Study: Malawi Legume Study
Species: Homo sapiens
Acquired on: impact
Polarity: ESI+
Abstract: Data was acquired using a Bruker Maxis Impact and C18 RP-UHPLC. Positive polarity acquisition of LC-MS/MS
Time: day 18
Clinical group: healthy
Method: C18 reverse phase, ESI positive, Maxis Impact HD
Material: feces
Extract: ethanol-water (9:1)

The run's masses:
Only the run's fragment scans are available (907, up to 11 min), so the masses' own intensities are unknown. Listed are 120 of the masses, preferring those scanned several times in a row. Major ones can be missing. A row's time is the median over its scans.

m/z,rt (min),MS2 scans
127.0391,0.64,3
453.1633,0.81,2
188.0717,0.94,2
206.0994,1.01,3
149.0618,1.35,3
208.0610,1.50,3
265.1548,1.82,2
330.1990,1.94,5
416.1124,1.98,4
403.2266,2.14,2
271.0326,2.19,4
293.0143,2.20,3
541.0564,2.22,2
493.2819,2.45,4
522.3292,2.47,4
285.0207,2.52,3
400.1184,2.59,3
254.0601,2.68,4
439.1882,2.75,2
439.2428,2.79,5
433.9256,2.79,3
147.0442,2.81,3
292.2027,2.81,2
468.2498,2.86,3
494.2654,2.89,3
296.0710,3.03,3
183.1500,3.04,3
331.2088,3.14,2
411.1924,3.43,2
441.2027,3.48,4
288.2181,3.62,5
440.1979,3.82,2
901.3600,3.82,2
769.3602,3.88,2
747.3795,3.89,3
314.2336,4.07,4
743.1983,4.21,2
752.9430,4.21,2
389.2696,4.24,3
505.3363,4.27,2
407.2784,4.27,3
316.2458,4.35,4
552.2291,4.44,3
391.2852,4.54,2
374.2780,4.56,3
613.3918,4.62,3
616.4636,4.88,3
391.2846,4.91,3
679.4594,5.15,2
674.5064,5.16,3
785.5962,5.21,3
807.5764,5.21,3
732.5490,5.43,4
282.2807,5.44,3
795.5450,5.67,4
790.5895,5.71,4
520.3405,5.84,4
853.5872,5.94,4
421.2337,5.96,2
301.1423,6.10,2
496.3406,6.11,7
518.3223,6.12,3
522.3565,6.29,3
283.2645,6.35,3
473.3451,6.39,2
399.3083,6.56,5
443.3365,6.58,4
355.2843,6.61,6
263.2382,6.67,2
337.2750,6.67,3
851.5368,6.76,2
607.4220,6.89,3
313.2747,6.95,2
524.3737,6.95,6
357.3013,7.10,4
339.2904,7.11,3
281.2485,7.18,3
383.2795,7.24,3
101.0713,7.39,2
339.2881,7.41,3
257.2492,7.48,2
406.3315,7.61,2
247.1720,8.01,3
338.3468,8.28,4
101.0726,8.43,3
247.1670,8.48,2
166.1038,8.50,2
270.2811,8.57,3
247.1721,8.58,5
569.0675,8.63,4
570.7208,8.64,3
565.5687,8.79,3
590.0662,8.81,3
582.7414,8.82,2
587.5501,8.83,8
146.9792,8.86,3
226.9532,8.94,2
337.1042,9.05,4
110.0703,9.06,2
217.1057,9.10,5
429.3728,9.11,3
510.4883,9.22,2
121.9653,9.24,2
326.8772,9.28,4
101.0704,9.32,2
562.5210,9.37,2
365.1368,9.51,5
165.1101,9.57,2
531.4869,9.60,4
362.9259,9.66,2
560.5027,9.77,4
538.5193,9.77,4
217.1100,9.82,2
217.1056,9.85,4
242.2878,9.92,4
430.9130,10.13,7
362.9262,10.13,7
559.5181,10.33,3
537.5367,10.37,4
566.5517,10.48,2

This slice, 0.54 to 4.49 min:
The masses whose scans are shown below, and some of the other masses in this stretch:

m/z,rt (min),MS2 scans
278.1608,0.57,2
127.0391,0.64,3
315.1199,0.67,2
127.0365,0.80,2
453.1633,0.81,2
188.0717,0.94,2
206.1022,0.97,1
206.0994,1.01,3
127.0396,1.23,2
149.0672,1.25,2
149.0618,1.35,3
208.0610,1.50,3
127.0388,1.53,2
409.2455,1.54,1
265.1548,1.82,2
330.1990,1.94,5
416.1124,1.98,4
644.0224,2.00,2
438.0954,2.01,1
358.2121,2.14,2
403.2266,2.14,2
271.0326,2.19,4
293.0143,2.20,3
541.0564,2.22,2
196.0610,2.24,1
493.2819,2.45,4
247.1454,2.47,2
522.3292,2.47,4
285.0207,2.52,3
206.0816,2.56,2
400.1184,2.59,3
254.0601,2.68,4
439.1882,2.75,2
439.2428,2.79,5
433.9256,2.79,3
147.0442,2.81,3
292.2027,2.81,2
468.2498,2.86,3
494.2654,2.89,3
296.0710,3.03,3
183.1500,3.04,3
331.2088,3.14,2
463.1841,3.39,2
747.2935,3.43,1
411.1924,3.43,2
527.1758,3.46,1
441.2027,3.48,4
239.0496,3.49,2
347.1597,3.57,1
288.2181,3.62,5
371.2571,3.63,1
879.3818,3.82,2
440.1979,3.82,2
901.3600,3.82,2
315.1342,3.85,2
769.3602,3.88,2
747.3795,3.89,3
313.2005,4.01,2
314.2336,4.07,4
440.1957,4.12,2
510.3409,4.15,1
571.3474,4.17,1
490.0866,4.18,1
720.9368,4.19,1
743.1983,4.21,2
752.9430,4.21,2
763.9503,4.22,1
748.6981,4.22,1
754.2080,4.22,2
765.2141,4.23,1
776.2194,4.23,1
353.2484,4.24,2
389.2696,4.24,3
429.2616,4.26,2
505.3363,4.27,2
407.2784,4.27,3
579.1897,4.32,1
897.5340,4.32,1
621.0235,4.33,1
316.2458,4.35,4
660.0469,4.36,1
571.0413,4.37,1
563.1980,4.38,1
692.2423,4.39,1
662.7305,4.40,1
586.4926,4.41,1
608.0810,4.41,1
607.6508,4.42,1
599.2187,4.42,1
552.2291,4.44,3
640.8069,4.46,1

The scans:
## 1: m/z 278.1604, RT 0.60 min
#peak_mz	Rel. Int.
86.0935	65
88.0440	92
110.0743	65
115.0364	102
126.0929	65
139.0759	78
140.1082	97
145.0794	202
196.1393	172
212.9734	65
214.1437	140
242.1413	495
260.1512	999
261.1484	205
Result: Composition C12H24NO6+; not identified further. This scan alone may not settle the call.

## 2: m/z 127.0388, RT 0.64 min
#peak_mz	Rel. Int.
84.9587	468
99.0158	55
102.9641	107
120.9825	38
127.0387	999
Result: Composition C6H7O3+; not identified further. This scan alone may not settle the call.

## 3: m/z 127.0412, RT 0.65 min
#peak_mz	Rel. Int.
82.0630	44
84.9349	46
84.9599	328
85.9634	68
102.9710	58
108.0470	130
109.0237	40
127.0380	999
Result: Reads as inorganic or metal-containing ion. (p = 0.80)

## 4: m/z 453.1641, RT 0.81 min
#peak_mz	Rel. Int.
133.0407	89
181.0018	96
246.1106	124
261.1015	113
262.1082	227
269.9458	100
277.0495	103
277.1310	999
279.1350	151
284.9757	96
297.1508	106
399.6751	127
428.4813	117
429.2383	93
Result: Best ion formula, uncertain: C19H25N4O9+. This scan alone may not settle the call. (p = 0.51).
Peak formulas, by exact mass:
  277.0495: C17H9O4+
  262.1082: C14H16NO4+
  261.1015: C17H13N2O+
  133.0407: C7H5N2O+

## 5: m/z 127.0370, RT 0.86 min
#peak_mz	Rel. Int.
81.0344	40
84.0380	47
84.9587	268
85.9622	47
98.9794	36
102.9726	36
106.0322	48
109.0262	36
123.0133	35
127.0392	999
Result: Reads as inorganic or metal-containing ion. This scan alone may not settle the call. (p = 0.50)

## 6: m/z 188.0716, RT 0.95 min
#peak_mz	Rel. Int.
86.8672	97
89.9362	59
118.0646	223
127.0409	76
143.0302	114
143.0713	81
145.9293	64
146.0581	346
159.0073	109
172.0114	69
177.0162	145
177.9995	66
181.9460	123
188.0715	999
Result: Best ion formula, uncertain: C11H10NO2+.

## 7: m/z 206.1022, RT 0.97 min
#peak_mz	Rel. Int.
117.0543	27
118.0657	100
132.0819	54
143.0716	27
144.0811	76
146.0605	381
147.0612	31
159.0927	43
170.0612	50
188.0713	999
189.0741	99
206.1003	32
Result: Low-mass fragments fit 118.0657 C8H8N+.

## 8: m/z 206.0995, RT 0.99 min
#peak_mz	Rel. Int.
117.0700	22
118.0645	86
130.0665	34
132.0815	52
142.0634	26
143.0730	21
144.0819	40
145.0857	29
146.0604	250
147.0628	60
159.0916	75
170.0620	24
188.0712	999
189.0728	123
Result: Low-mass fragments fit 132.0815 C9H10N+, 118.0645 C8H8N+.

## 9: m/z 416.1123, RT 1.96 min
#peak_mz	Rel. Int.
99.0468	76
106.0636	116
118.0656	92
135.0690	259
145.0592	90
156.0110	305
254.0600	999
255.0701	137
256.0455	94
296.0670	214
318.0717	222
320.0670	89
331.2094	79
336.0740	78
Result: Likely Cc1cc(NS(=O)(=O)c2ccc(NC3OC(CO)C(O)C(O)C3O)cc2)no1 (C16H21N3O8S, [M+H]+). (p = 0.70).
Peak formulas, by exact mass:
  336.0740: C12H18NO8S+ (C4H4N2 lost)
  318.0717: C14H12N3O6+
  296.0670: C15H10N3O4+
  256.0455: C10H10NO7+
  254.0600: C10H12N3O3S+
  156.0110: C6H6NO2S+
  118.0656: C8H8N+
Structure candidates for C16H21N3O8S [M+H]+, most likely first:
  Cc1cc(NS(=O)(=O)c2ccc(NC3OC(CO)C(O)C(O)C3O)cc2)no1 (0.70)
  other (0.30)

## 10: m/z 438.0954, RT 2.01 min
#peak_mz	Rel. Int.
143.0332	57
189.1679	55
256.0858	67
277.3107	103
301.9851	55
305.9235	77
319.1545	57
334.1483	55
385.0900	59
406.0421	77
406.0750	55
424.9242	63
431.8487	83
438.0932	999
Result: Comes out with scan 9, and the two masses fit one molecule, C16H21N3O8S, as [M+H]+ there and [M+Na]+ here. The ion is then C16H21N3NaO8S+.

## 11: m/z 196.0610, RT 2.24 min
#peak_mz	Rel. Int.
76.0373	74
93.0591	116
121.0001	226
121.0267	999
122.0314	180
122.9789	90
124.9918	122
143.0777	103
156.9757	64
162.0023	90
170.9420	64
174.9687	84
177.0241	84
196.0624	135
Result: Composition C9H10NO4+; not identified further. This scan alone may not settle the call. Some main peaks are unassigned, so the spectrum may be mixed.

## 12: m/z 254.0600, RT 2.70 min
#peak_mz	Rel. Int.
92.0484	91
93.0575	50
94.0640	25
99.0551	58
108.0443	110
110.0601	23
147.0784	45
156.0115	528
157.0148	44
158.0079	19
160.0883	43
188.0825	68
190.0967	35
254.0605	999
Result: Likely formula C10H11N3O3S ([M+H]+, ion C10H12N3O3S+). (p = 0.99).
Peak formulas, by exact mass:
  254.0605: C10H12N3O3S+ precursor
  190.0967: C10H12N3O+ (O2S lost)
  188.0825: C10H10N3O+ (H2O2S lost)
  156.0115: C6H6NO2S+ (C4H6N2O lost)
  110.0601: C6H8NO+
  108.0443: C6H6NO+
  99.0551: C4H7N2O+

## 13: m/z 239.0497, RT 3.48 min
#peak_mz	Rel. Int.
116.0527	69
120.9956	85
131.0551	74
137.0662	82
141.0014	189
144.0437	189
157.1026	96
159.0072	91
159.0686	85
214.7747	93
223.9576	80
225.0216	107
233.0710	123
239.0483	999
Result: Unassigned.

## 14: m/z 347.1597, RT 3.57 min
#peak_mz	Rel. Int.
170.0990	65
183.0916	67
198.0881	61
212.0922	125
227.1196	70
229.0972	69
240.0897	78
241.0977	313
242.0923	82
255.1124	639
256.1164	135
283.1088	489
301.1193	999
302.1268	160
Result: Likely formula C18H22N2O5 ([M+H]+, ion C18H23N2O5+). (p = 0.92).
Peak formulas, by exact mass:
  302.1268: C16H18N2O4+•
  301.1193: C16H17N2O4+ (C2H6O lost)
  283.1088: C16H15N2O3+
  255.1124: C15H15N2O2+ (C3H8O3 lost)
  241.0977: C14H13N2O2+
  229.0972: C13H13N2O2+
  212.0922: C10H14NO4+
  183.0916: C12H11N2+

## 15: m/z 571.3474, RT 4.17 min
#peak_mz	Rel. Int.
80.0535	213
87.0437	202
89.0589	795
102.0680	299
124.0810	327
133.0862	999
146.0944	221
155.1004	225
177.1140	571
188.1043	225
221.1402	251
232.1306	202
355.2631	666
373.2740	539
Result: Likely formula C30H50O10 ([M+H]+, ion C30H51O10+). (p = 0.92).
Peak formulas, by exact mass:
  373.2740: C24H37O3+
  133.0862: C6H13O3+
  89.0589: C4H9O2+
  87.0437: C4H7O2+
Structure candidates for C30H50O10 [M+H]+, most likely first:
  CC(CCC(=O)O)C1CCC2C3C(O)CC4CC(OC5OC(CO)C(O)C(O)C5O)CCC4(C)C3CC(O)C12C (0.21)
  other (0.79)

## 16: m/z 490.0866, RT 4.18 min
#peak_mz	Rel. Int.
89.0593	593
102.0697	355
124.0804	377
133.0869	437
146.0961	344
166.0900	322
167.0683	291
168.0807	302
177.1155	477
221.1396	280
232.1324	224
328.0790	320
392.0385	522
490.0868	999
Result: Low-mass fragments fit 146.0961 C10H12N+, 89.0593 C4H9O2+.

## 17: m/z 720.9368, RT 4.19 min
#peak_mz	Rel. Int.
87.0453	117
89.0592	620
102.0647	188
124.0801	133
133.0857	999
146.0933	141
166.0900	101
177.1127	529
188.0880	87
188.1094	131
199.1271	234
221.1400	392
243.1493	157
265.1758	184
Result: Low-mass fragments fit 89.0592 C4H9O2+.

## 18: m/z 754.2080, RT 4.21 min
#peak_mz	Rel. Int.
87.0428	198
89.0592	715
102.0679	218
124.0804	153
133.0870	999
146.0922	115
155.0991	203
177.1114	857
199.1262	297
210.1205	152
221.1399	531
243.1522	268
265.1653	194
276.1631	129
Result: Low-mass fragments fit 146.0922 C5H12N3O2+, 89.0592 C4H9O2+.

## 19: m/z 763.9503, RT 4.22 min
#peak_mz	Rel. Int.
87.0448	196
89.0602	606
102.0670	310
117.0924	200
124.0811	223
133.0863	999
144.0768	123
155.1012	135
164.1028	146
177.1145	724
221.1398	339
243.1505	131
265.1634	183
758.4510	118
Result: Low-mass fragments fit 144.0768 C5H10N3O2+, 133.0863 C6H13O3+, 89.0602 C4H9O2+, 87.0448 C4H7O2+.

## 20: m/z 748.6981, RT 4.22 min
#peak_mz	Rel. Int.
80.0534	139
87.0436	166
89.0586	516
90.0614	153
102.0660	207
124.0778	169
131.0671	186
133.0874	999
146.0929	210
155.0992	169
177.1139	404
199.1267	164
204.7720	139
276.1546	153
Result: Best ion formula, uncertain: C51H90NO2+. Some main peaks are unassigned, so the spectrum may be mixed.

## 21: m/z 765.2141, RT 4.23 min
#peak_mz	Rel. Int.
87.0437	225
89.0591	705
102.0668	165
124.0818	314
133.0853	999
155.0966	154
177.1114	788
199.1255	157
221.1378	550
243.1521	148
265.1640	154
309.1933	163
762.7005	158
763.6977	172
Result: Low-mass fragments fit 89.0591 C4H9O2+, 87.0437 C4H7O2+.

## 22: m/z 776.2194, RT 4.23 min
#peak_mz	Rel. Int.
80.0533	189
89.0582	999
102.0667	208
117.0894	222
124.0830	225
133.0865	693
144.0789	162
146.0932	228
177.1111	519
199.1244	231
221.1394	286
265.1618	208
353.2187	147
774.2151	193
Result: Low-mass fragments fit 133.0865 C6H13O3+.

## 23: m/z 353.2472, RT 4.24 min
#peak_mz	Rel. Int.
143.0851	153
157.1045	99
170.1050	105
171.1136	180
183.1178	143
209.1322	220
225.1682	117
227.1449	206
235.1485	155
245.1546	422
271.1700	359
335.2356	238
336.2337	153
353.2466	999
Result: Composition C24H33O2+; not identified further. This scan alone may not settle the call.

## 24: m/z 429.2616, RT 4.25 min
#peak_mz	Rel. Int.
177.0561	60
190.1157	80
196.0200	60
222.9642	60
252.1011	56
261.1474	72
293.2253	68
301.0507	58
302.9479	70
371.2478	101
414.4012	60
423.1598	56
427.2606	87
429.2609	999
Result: Best ion formula, uncertain: C24H38NaO5+. This scan alone may not settle the call.

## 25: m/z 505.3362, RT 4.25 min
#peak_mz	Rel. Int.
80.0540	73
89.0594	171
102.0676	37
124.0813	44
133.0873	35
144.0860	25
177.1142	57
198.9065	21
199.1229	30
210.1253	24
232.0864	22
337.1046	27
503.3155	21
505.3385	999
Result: Best ion formula, uncertain: C29H46NO6+. The selected precursor is its M+1 isotope peak.

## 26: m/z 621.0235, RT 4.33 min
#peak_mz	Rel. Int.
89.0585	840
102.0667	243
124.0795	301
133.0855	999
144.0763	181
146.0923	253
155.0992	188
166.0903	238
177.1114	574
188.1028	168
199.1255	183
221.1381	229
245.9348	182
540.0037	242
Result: Low-mass fragments fit 146.0923 C5H12N3O2+, 144.0763 C5H10N3O2+.

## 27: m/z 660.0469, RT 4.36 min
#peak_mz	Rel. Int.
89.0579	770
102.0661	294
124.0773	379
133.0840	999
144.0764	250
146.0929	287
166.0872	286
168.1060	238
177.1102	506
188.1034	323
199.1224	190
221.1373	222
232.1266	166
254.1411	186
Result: Low-mass fragments fit 144.0764 C5H10N3O2+, 102.0661 C3H8N3O+.

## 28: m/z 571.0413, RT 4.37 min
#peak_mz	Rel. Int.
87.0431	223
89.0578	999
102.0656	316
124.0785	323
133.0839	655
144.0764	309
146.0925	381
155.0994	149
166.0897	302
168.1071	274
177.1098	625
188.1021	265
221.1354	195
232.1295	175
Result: Low-mass fragments fit 146.0925 C5H12N3O2+, 144.0764 C5H10N3O2+, 102.0656 C3H8N3O+.

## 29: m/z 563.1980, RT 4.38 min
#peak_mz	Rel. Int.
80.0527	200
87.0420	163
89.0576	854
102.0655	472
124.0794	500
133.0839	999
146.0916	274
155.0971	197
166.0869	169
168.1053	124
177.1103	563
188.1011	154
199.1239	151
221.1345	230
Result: Low-mass fragments fit 166.0869 C9H12NO2+, 102.0655 C3H8N3O+. Ranked ion formulas (unconfirmed): C24H26F3N8O5+, score 0.50.

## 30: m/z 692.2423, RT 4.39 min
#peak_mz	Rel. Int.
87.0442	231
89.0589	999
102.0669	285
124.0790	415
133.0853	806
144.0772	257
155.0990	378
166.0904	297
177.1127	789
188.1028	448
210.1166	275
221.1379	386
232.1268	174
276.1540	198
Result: Low-mass fragments fit 89.0589 C4H9O2+, 87.0442 C4H7O2+.

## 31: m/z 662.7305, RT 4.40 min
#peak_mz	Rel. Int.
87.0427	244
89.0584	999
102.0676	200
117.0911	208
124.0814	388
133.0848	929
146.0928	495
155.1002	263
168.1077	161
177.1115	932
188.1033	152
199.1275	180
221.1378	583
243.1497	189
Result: Low-mass fragments fit 117.0911 C6H13O2+.

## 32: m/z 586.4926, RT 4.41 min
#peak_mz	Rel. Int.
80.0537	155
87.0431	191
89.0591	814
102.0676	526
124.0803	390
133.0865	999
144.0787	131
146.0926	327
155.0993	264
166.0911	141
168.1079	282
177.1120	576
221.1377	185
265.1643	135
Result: Low-mass fragments fit 146.0926 C5H12N3O2+, 133.0865 C6H13O3+, 89.0591 C4H9O2+.

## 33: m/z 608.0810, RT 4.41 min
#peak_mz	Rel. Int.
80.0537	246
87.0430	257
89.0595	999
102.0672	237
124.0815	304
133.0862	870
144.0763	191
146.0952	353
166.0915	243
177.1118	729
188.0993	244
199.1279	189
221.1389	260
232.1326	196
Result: Low-mass fragments fit 144.0763 C5H10N3O2+, 133.0862 C6H13O3+, 89.0595 C4H9O2+.

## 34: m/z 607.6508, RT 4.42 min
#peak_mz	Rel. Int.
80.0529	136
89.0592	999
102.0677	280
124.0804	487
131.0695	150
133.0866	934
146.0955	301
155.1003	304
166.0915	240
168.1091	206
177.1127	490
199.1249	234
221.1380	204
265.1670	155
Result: Low-mass fragments fit 133.0866 C6H13O3+, 89.0592 C4H9O2+.

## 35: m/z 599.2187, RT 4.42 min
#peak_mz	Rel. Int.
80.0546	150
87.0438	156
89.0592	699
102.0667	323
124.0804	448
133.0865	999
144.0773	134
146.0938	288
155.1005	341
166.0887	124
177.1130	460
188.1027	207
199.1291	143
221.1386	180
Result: Low-mass fragments fit 133.0865 C6H13O3+, 89.0592 C4H9O2+, 87.0438 C4H7O2+.

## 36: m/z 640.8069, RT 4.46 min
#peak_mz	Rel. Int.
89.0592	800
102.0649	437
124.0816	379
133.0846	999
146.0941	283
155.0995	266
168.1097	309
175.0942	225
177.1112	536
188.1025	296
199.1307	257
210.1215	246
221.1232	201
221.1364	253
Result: Low-mass fragments fit 89.0592 C4H9O2+.

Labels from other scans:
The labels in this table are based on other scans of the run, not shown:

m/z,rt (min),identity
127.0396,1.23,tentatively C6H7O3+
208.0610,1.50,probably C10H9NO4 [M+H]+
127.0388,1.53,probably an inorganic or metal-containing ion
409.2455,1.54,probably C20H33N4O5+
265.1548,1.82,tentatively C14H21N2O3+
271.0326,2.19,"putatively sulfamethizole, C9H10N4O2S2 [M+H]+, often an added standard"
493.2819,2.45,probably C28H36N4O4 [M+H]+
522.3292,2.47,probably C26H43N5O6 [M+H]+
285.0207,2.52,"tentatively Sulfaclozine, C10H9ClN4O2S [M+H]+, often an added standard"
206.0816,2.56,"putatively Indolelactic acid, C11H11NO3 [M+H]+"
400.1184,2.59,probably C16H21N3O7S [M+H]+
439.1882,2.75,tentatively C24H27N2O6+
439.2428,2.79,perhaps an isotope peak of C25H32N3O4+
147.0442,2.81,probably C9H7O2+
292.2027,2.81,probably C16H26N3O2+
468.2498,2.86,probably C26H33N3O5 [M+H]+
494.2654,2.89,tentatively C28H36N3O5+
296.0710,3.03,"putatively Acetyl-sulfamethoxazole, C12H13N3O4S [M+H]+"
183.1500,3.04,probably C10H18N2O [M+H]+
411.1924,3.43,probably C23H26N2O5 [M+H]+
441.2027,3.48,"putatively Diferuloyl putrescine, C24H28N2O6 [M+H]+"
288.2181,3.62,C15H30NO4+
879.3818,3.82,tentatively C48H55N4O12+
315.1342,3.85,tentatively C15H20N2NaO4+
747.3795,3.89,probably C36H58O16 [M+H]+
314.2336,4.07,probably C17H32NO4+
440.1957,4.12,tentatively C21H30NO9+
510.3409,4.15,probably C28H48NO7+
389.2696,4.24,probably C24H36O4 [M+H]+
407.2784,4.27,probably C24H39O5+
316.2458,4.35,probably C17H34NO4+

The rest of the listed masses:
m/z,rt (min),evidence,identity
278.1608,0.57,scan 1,probably C12H24NO6+
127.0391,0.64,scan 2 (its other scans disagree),probably C6H7O3+
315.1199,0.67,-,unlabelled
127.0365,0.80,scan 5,probably an inorganic or metal-containing ion
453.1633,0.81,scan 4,tentatively C19H25N4O9+
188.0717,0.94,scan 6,tentatively C11H10NO2+
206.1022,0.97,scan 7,unlabelled
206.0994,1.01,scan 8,unlabelled
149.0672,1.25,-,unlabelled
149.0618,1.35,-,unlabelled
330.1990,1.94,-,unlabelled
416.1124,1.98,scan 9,"likely Cc1cc(NS(=O)(=O)c2ccc(NC3OC(CO)C(O)C(O)C3O)cc2)no1, C16H21N3O8S [M+H]+"
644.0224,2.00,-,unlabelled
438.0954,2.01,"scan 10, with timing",probably [M+Na]+ of the molecule that gives 416.1124 (C16H21N3O8S)
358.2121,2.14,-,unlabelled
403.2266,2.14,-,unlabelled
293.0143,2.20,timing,"probably [M+Na]+ of the molecule that gives 271.0326 (putatively sulfamethizole), often an added standard"
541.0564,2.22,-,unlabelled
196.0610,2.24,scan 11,probably C9H10NO4+ (the spectrum may be mixed)
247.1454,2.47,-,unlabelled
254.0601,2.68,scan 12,probably C10H11N3O3S [M+H]+
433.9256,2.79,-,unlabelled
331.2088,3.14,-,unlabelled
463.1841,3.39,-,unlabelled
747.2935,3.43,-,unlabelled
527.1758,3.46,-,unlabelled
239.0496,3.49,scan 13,unlabelled
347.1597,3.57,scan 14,probably C18H22N2O5 [M+H]+
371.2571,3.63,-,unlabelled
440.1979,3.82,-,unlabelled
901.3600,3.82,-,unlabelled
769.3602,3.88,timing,probably [M+Na]+ of the molecule that gives 747.3795 (C36H58O16)
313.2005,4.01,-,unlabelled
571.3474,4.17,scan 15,probably C30H50O10 [M+H]+
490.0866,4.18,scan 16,unlabelled
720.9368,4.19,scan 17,unlabelled
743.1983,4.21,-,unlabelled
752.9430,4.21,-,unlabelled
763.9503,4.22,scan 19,unlabelled
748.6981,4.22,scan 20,tentatively C51H90NO2+ (the spectrum may be mixed)
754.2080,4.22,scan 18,unlabelled
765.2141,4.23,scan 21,unlabelled
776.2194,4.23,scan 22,unlabelled
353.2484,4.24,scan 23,probably C24H33O2+
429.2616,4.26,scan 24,tentatively C24H38NaO5+
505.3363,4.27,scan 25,perhaps an isotope peak of C29H46NO6+
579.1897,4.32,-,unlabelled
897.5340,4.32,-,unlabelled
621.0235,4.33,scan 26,unlabelled
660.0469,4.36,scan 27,unlabelled
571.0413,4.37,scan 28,unlabelled
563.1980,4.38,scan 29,unlabelled
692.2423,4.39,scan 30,unlabelled
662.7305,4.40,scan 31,unlabelled
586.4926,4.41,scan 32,unlabelled
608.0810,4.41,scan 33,unlabelled
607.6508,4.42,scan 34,unlabelled
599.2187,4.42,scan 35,unlabelled
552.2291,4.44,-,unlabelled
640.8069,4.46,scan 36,unlabelled

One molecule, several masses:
- At 1.98 min, 2 masses probably come from one molecule, likely Cc1cc(NS(=O)(=O)c2ccc(NC3OC(CO)C(O)C(O)C3O)cc2)no1 (C16H21N3O8S): 416.1124 [M+H]+ and 438.0954 [M+Na]+.
- At 2.19 min, 2 masses probably come from one molecule, putatively sulfamethizole (C9H10N4O2S2), often an added standard: 271.0326 [M+H]+ and 293.0143 [M+Na]+.
- At 3.89 min, 2 masses probably come from one molecule, C36H58O16: 747.3795 [M+H]+ and 769.3602 [M+Na]+.